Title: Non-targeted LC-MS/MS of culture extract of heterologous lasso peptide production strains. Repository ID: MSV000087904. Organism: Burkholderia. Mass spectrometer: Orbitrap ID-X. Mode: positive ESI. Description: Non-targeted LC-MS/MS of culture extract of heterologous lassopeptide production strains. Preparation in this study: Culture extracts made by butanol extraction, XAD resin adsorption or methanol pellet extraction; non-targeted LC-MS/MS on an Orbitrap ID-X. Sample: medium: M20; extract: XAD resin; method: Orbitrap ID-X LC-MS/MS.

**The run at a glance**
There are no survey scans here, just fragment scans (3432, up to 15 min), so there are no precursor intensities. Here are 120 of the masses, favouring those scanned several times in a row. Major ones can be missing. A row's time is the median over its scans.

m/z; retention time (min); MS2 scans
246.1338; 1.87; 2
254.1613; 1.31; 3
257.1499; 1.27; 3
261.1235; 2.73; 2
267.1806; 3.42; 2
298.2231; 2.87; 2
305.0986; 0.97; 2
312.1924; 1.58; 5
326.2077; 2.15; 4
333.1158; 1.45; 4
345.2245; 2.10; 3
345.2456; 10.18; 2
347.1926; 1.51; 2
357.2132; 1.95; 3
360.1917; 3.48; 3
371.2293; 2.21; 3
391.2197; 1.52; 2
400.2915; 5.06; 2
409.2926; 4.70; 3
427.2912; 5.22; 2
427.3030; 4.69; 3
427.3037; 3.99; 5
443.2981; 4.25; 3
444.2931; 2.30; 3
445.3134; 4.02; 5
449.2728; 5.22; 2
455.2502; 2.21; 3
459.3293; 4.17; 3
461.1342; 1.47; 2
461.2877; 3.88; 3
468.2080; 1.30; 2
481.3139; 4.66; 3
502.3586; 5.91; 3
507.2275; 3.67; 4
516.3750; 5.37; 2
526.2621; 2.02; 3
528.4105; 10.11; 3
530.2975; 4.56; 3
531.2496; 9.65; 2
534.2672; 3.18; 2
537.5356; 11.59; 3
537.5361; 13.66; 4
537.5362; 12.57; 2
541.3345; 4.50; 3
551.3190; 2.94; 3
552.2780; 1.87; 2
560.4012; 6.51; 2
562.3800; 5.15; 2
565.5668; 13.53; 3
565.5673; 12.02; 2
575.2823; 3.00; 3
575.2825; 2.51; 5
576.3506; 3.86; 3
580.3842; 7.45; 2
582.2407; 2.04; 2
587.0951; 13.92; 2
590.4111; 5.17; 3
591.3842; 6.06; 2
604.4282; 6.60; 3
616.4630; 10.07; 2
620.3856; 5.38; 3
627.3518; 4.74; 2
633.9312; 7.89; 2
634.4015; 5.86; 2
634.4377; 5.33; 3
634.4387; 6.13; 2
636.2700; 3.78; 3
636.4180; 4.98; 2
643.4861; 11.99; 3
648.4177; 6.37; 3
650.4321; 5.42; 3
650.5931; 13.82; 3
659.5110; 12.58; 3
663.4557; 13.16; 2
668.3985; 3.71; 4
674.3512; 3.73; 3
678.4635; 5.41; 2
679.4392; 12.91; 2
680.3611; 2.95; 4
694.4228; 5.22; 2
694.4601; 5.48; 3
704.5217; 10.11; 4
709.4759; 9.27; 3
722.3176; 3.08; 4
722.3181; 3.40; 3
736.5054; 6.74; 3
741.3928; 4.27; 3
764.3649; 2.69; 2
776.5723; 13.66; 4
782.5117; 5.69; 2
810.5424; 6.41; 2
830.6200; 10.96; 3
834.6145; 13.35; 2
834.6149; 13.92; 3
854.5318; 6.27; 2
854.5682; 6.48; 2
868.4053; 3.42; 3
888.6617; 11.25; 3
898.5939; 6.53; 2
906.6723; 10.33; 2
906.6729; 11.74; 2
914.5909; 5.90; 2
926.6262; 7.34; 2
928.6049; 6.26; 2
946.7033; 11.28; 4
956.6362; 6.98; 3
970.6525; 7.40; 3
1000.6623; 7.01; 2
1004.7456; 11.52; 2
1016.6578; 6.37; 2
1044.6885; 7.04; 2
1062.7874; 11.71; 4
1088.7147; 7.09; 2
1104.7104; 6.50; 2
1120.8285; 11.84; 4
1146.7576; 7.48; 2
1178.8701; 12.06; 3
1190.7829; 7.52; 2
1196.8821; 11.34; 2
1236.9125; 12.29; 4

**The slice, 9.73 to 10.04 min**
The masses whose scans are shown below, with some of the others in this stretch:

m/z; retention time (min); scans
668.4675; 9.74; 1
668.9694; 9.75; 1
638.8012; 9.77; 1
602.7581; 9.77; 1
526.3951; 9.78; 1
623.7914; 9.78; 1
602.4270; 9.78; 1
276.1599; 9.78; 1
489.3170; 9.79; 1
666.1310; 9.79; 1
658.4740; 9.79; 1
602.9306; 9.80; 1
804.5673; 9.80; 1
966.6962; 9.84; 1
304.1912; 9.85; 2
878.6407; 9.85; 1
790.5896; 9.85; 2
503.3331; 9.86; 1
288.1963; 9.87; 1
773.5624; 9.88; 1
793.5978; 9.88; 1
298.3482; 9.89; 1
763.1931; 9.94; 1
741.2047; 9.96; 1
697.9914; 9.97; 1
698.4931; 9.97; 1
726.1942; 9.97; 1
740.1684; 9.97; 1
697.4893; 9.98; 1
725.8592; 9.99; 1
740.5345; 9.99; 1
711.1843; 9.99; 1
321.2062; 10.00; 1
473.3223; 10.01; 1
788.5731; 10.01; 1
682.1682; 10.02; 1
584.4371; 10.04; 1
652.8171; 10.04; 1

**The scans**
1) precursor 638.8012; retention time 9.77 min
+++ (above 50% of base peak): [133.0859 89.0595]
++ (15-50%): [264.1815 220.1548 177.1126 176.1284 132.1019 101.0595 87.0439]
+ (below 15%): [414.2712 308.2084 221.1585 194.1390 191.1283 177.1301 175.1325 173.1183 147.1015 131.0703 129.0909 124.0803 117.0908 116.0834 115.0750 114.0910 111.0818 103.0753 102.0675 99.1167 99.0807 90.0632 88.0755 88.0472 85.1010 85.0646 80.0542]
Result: Small ions: 147.1015 C7H15O3+, 132.1019 C6H14NO2+, 129.0909 C7H13O2+, 117.0908 C6H13O2+, 103.0753 C5H11O2+, 101.0595 C5H9O2+, 89.0595 C4H9O2+, 88.0755 C4H10NO+, 87.0439 C4H7O2+, 85.1010 C6H13+.

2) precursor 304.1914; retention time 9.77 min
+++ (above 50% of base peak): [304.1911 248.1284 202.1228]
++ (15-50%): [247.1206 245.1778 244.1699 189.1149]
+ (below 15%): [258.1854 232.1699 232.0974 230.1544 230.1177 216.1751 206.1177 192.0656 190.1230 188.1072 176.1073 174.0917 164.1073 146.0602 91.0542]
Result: Ion formula C18H26NO3+; adduct and structure open. Estimated probability 1.00.
Fragment ions:
  304.1911 = C18H26NO3+ precursor
  258.1854 = C17H24NO+
  248.1284 = C14H18NO3+
  247.1206 = C14H17NO3+•
  245.1778 = C16H23NO+•
  244.1699 = C16H22NO+
  216.1751 = C15H22N+
  202.1228 = C13H16NO+
  192.0656 = C10H10NO3+
  189.1149 = C12H15NO+•
  188.1072 = C12H14NO+
  176.1073 = C11H14NO+
  164.1073 = C10H14NO+
  146.0602 = C9H8NO+

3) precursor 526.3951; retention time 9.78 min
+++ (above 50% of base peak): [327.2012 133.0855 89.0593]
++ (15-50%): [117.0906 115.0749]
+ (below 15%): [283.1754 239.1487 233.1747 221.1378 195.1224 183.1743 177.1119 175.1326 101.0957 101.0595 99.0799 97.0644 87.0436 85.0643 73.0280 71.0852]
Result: Ranked ion formulas (unconfirmed): C26H56NO9+, score 0.51. The first would be C26H52O9 as [M+NH4]+. Under C26H56NO9+: peaks explained: 327.2012 C14H31O8+, 283.1754 C12H27O7+, 233.1747 C12H25O4+, 177.1119 C8H17O4+, 175.1326 C9H19O3+, 117.0906 C6H13O2+, 115.0749 C6H11O2+, 97.0644 C6H9O+, 89.0593 C4H9O2+, 87.0436 C4H7O2+, 73.0280 C3H5O2+.

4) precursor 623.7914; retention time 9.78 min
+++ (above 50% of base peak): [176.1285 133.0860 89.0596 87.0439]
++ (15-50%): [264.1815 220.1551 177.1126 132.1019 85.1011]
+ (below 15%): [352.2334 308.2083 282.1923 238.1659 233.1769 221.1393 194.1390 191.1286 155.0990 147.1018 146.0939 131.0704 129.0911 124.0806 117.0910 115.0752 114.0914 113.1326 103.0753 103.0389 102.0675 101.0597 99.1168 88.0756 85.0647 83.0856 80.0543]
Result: Small ions: 132.1019 C6H14NO2+, 117.0910 C6H13O2+, 114.0914 C6H12NO+, 103.0753 C5H11O2+, 103.0389 C4H7O3+, 101.0597 C5H9O2+, 99.1168 C7H15+, 89.0596 C4H9O2+, 88.0756 C4H10NO+, 87.0439 C4H7O2+, 85.1011 C6H13+.

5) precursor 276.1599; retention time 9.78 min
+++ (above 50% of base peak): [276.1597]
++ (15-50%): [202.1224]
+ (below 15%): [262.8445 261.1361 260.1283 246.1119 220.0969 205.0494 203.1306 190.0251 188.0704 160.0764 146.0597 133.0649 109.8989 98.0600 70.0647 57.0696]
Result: Likely formula C16H21NO3 ([M+H]+, ion C16H22NO3+). Estimated probability 0.91.
Fragment ions:
  276.1597 = C16H22NO3+ precursor
  261.1361 = C15H19NO3+•
  260.1283 = C15H18NO3+
  246.1119 = C14H16NO3+
  220.0969 = C12H14NO3+
  203.1306 = C13H17NO+•
  202.1224 = C13H16NO+
  188.0704 = C11H10NO2+
  160.0764 = C10H10NO+
  146.0597 = C9H8NO+
  133.0649 = C9H9O+
  98.0600 = C5H8NO+
  70.0647 = C4H8N+
  57.0696 = C4H9+

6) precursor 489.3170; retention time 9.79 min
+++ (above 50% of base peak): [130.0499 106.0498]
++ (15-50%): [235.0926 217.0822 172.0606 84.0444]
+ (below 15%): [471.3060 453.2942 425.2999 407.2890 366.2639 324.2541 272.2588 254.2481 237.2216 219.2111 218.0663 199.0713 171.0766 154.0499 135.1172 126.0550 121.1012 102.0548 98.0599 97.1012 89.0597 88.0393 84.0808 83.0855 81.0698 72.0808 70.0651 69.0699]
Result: Likely formula C24H44N2O8 ([M+H]+, ion C24H45N2O8+). Estimated probability 1.00.
Fragment ions:
  471.3060 = C24H43N2O7+
  366.2639 = C21H36NO4+
  272.2588 = C16H34NO2+
  254.2481 = C16H32NO+
  237.2216 = C16H29O+
  235.0926 = C8H15N2O6+
  218.0663 = C8H12NO6+
  217.0822 = C8H13N2O5+
  199.0713 = C8H11N2O4+
  172.0606 = C7H10NO4+
  171.0766 = C7H11N2O3+
  130.0499 = C5H8NO3+
  126.0550 = C6H8NO2+
  106.0498 = C3H8NO3+
  102.0548 = C4H8NO2+
  88.0393 = C3H6NO2+
  84.0808 = C5H10N+
  84.0444 = C4H6NO+
  69.0699 = C5H9+

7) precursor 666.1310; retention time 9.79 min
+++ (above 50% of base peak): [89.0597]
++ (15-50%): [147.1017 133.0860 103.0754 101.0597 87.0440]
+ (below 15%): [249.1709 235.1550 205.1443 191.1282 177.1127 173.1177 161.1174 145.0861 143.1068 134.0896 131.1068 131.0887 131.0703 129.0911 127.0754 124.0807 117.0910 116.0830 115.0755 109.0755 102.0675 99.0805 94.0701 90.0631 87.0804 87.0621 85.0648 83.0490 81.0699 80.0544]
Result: Ranked ion formulas (unconfirmed): C28H28NO18+, score 0.90. Under C28H28NO18+: peaks explained: 177.1127 C8H17O4+, 173.1177 C9H17O3+, 147.1017 C7H15O3+, 129.0911 C7H13O2+, 117.0910 C6H13O2+, 115.0755 C6H11O2+, 103.0754 C5H11O2+, 101.0597 C5H9O2+, 89.0597 C4H9O2+, 87.0804 C5H11O+, 87.0440 C4H7O2+, 85.0648 C5H9O+.

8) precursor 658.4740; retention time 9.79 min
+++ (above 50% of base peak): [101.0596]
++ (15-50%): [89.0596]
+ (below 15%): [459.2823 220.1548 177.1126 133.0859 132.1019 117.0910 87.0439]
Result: Likely formula C32H64O12 ([M+NH4]+, ion C32H68NO12+). Estimated probability 0.73.
Fragment ions:
  101.0596 = C5H9O2+
  89.0596 = C4H9O2+
  87.0439 = C4H7O2+
Ranked candidates for C32H64O12 [M+NH4]+:
  CC(=O)OC(C)COC(C)COC(C)COC(C)COC(C)COC(C)COC(C)COC(C)COC(C)COC(C)CO (in silico), p=6%
  CC(=O)OCC(C)OCC(C)OCC(C)OCC(C)OCC(C)OCC(C)OCC(C)OCC(C)OCC(C)OCC(C)O (in silico), p=4%
  CCC(=O)OCCOCC(C)OCC(C)OCC(C)OCC(C)OCC(C)OCC(C)OCC(C)OCC(C)OCC(C)O (in silico), p=3%
  not listed, p=87%

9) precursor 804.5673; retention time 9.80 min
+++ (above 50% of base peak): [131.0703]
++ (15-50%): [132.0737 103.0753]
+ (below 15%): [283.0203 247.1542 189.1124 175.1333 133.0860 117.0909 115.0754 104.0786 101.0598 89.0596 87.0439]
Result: Likely formula C39H78O15 ([M+NH4]+, ion C39H82NO15+). Estimated probability 0.74.
Fragment ions:
  131.0703 = C6H11O3+
  117.0909 = C6H13O2+
  103.0753 = C5H11O2+
  89.0596 = C4H9O2+
Ranked candidates for C39H78O15 [M+NH4]+:
  CC(O)COC(C)COC(C)COC(C)COC(C)COC(C)COC(C)COC(C)COC(C)COC(C)COC(C)COC(C)COC(C)C(=O)O (in silico), p=7%
  CC(O)COC(C)COC(C)COC(C)COC(C)COC(C)COC(C)COC(C)COC(C)COC(C)COC(C)COC(C)COCCC(=O)O, p=6%
  not listed, p=87%

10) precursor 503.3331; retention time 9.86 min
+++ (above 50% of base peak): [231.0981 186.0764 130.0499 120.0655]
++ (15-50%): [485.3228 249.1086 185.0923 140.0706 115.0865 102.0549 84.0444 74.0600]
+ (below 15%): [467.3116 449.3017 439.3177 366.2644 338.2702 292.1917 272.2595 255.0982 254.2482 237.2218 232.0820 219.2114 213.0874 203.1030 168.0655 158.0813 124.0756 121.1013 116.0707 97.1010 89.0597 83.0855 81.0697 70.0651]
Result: Likely formula C25H46N2O8 ([M+H]+, ion C25H47N2O8+). Estimated probability 0.99. Class: Carboxylic acids and derivatives.
Fragment ions:
  485.3228 = C25H45N2O7+
  467.3116 = C25H43N2O6+
  449.3017 = C25H41N2O5+
  439.3177 = C24H43N2O5+
  366.2644 = C21H36NO4+
  272.2595 = C16H34NO2+
  255.0982 = C11H15N2O5+
  254.2482 = C16H32NO+
  249.1086 = C9H17N2O6+
  237.2218 = C16H29O+
  232.0820 = C9H14NO6+
  231.0981 = C9H15N2O5+
  219.2114 = C16H27+
  213.0874 = C9H13N2O4+
  186.0764 = C8H12NO4+
  185.0923 = C8H13N2O3+
  168.0655 = C8H10NO3+
  158.0813 = C7H12NO3+
  140.0706 = C7H10NO2+
  130.0499 = C5H8NO3+
  120.0655 = C4H10NO3+
  115.0865 = C5H11N2O+
  102.0549 = C4H8NO2+
  89.0597 = C4H9O2+
  84.0444 = C4H6NO+
  83.0855 = C6H11+
  74.0600 = C3H8NO+
  70.0651 = C4H8N+

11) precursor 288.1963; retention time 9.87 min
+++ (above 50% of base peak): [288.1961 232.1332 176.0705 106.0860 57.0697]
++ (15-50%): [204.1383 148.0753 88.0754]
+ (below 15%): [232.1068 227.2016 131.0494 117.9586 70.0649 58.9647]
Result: Ion formula C18H26NO2+; adduct and structure open. Estimated probability 1.00.
Fragment ions:
  288.1961 = C18H26NO2+ precursor
  232.1332 = C14H18NO2+
  204.1383 = C13H18NO+
  176.0705 = C10H10NO2+
  148.0753 = C9H10NO+
  106.0860 = C4H12NO2+
  88.0754 = C4H10NO+
  70.0649 = C4H8N+
  57.0697 = C4H9+

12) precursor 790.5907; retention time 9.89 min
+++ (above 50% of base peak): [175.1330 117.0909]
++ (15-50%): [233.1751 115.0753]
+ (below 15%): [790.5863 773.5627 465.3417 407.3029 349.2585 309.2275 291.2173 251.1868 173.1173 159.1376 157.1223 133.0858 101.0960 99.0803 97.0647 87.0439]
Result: Tentatively CC(O)COC(C)COC(C)COC(C)COC(C)COC(C)COC(C)COC(C)COC(C)COC(C)COC(C)COC(C)COC(C)CO (C39H80O14, [M+NH4]+). Estimated probability 0.55.
Fragment ions:
  790.5863 = C39H84NO14+ precursor
  349.2585 = C18H37O6+
  291.2173 = C15H31O5+
  233.1751 = C12H25O4+
  175.1330 = C9H19O3+
  117.0909 = C6H13O2+
  115.0753 = C6H11O2+
  101.0960 = C6H13O+
  99.0803 = C6H11O+
  97.0647 = C6H9O+
Ranked candidates for C39H80O14 [M+NH4]+:
  CC(O)COC(C)COC(C)COC(C)COC(C)COC(C)COC(C)COC(C)COC(C)COC(C)COC(C)COC(C)COC(C)CO, p=55%
  not listed, p=45%

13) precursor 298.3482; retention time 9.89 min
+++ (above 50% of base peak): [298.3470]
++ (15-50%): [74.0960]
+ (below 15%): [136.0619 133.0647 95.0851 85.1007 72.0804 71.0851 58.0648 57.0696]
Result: Ion formula C20H44N+; adduct and structure open. Estimated probability 1.00.
Fragment ions:
  298.3470 = C20H44N+ precursor
  74.0960 = C4H12N+
  72.0804 = C4H10N+
  71.0851 = C5H11+
  57.0696 = C4H9+

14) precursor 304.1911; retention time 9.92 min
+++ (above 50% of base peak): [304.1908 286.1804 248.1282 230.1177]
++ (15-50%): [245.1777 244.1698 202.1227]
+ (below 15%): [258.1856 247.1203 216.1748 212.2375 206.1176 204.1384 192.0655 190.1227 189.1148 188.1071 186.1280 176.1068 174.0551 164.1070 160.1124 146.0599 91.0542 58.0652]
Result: Ion formula C18H26NO3+; adduct and structure open. Estimated probability 1.00.
Fragment ions:
  304.1908 = C18H26NO3+ precursor
  286.1804 = C18H24NO2+
  248.1282 = C14H18NO3+
  247.1203 = C14H17NO3+•
  245.1777 = C16H23NO+•
  244.1698 = C16H22NO+
  230.1177 = C14H16NO2+
  216.1748 = C15H22N+
  202.1227 = C13H16NO+
  192.0655 = C10H10NO3+
  189.1148 = C12H15NO+•
  188.1071 = C12H14NO+
  176.1068 = C11H14NO+
  174.0551 = C10H8NO2+
  164.1070 = C10H14NO+
  146.0599 = C9H8NO+
  91.0542 = C7H7+

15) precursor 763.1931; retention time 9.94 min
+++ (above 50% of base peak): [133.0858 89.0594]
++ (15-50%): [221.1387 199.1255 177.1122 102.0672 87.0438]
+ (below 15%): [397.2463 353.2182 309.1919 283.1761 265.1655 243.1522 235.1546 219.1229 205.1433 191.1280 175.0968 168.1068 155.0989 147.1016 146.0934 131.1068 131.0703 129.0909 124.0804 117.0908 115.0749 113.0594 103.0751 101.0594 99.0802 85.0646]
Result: Small ions: 147.1016 C7H15O3+, 131.0703 C6H11O3+, 129.0909 C7H13O2+, 117.0908 C6H13O2+, 89.0594 C4H9O2+, 87.0438 C4H7O2+.

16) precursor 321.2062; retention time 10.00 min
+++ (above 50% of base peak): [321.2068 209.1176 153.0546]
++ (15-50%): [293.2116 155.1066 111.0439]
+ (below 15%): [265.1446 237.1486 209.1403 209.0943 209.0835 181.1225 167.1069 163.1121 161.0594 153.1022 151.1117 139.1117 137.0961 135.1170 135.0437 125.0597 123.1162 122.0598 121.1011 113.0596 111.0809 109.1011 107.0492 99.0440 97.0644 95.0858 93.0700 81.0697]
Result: Likely formula C19H28O4 ([M+H]+, ion C19H29O4+). Estimated probability 0.91.
Fragment ions:
  321.2068 = C19H29O4+ precursor
  293.2116 = C18H29O3+
  265.1446 = C15H21O4+
  209.1176 = C12H17O3+
  181.1225 = C11H17O2+
  167.1069 = C10H15O2+
  155.1066 = C9H15O2+
  153.0546 = C8H9O3+
  139.1117 = C9H15O+
  137.0961 = C9H13O+
  125.0597 = C7H9O2+
  121.1011 = C9H13+
  111.0439 = C6H7O2+
  109.1011 = C8H13+
  99.0440 = C5H7O2+
  95.0858 = C7H11+

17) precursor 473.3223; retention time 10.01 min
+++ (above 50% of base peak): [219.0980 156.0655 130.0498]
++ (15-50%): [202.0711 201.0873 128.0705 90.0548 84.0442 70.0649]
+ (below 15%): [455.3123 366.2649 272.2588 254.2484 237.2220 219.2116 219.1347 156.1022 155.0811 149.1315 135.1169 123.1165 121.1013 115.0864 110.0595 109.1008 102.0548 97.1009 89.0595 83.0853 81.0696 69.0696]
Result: Likely formula C24H44N2O7 ([M+H]+, ion C24H45N2O7+). Estimated probability 0.99.
Fragment ions:
  366.2649 = C21H36NO4+
  272.2588 = C16H34NO2+
  254.2484 = C16H32NO+
  237.2220 = C16H29O+
  219.2116 = C16H27+
  219.1347 = C9H19N2O4+
  219.0980 = C8H15N2O5+
  202.0711 = C8H12NO5+
  201.0873 = C8H13N2O4+
  156.1022 = C8H14NO2+
  156.0655 = C7H10NO3+
  130.0498 = C5H8NO3+
  128.0705 = C6H10NO2+
  115.0864 = C5H11N2O+
  102.0548 = C4H8NO2+
  90.0548 = C3H8NO2+
  84.0442 = C4H6NO+
  83.0853 = C6H11+
  81.0696 = C6H9+
  70.0649 = C4H8N+
Ranked candidates for C24H44N2O7 [M+H]+:
  CCCCCCCCCCCCCC(O)CC(=O)NC(CCC(=O)NC(C)C(=O)O)C(=O)O (in silico), p=11%
  not listed, p=89%

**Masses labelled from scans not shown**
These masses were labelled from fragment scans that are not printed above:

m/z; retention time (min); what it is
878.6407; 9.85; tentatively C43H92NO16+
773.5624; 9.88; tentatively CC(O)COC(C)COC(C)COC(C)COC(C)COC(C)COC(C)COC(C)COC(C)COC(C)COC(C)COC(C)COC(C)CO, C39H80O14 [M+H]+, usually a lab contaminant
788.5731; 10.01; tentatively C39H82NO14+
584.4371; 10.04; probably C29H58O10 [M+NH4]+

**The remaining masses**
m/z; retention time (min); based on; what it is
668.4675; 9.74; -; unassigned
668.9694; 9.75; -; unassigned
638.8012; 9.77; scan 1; unassigned
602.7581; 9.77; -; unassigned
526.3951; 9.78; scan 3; unassigned
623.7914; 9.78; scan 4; unassigned
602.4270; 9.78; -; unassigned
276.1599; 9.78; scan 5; probably C16H21NO3 [M+H]+
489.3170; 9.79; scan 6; probably C24H44N2O8 [M+H]+
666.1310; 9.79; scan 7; unassigned
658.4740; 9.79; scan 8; probably C32H64O12 [M+NH4]+
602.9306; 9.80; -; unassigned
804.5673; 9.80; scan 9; probably C39H78O15 [M+NH4]+
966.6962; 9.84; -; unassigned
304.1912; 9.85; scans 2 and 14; C18H26NO3+
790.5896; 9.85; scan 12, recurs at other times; tentatively CC(O)COC(C)COC(C)COC(C)COC(C)COC(C)COC(C)COC(C)COC(C)COC(C)COC(C)COC(C)COC(C)CO, C39H80O14 [M+NH4]+, usually a lab contaminant (perhaps background, or a peak's tail)
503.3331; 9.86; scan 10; probably C25H46N2O8 [M+H]+
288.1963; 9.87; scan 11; C18H26NO2+
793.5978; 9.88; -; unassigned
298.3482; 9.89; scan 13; C20H44N+
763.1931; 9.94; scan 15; unassigned
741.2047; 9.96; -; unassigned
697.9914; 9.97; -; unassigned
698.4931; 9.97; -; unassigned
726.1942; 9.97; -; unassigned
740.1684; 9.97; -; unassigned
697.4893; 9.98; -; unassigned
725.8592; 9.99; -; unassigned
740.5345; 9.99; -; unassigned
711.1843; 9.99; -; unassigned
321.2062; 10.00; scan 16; probably C19H28O4 [M+H]+
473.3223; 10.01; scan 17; probably C24H44N2O7 [M+H]+
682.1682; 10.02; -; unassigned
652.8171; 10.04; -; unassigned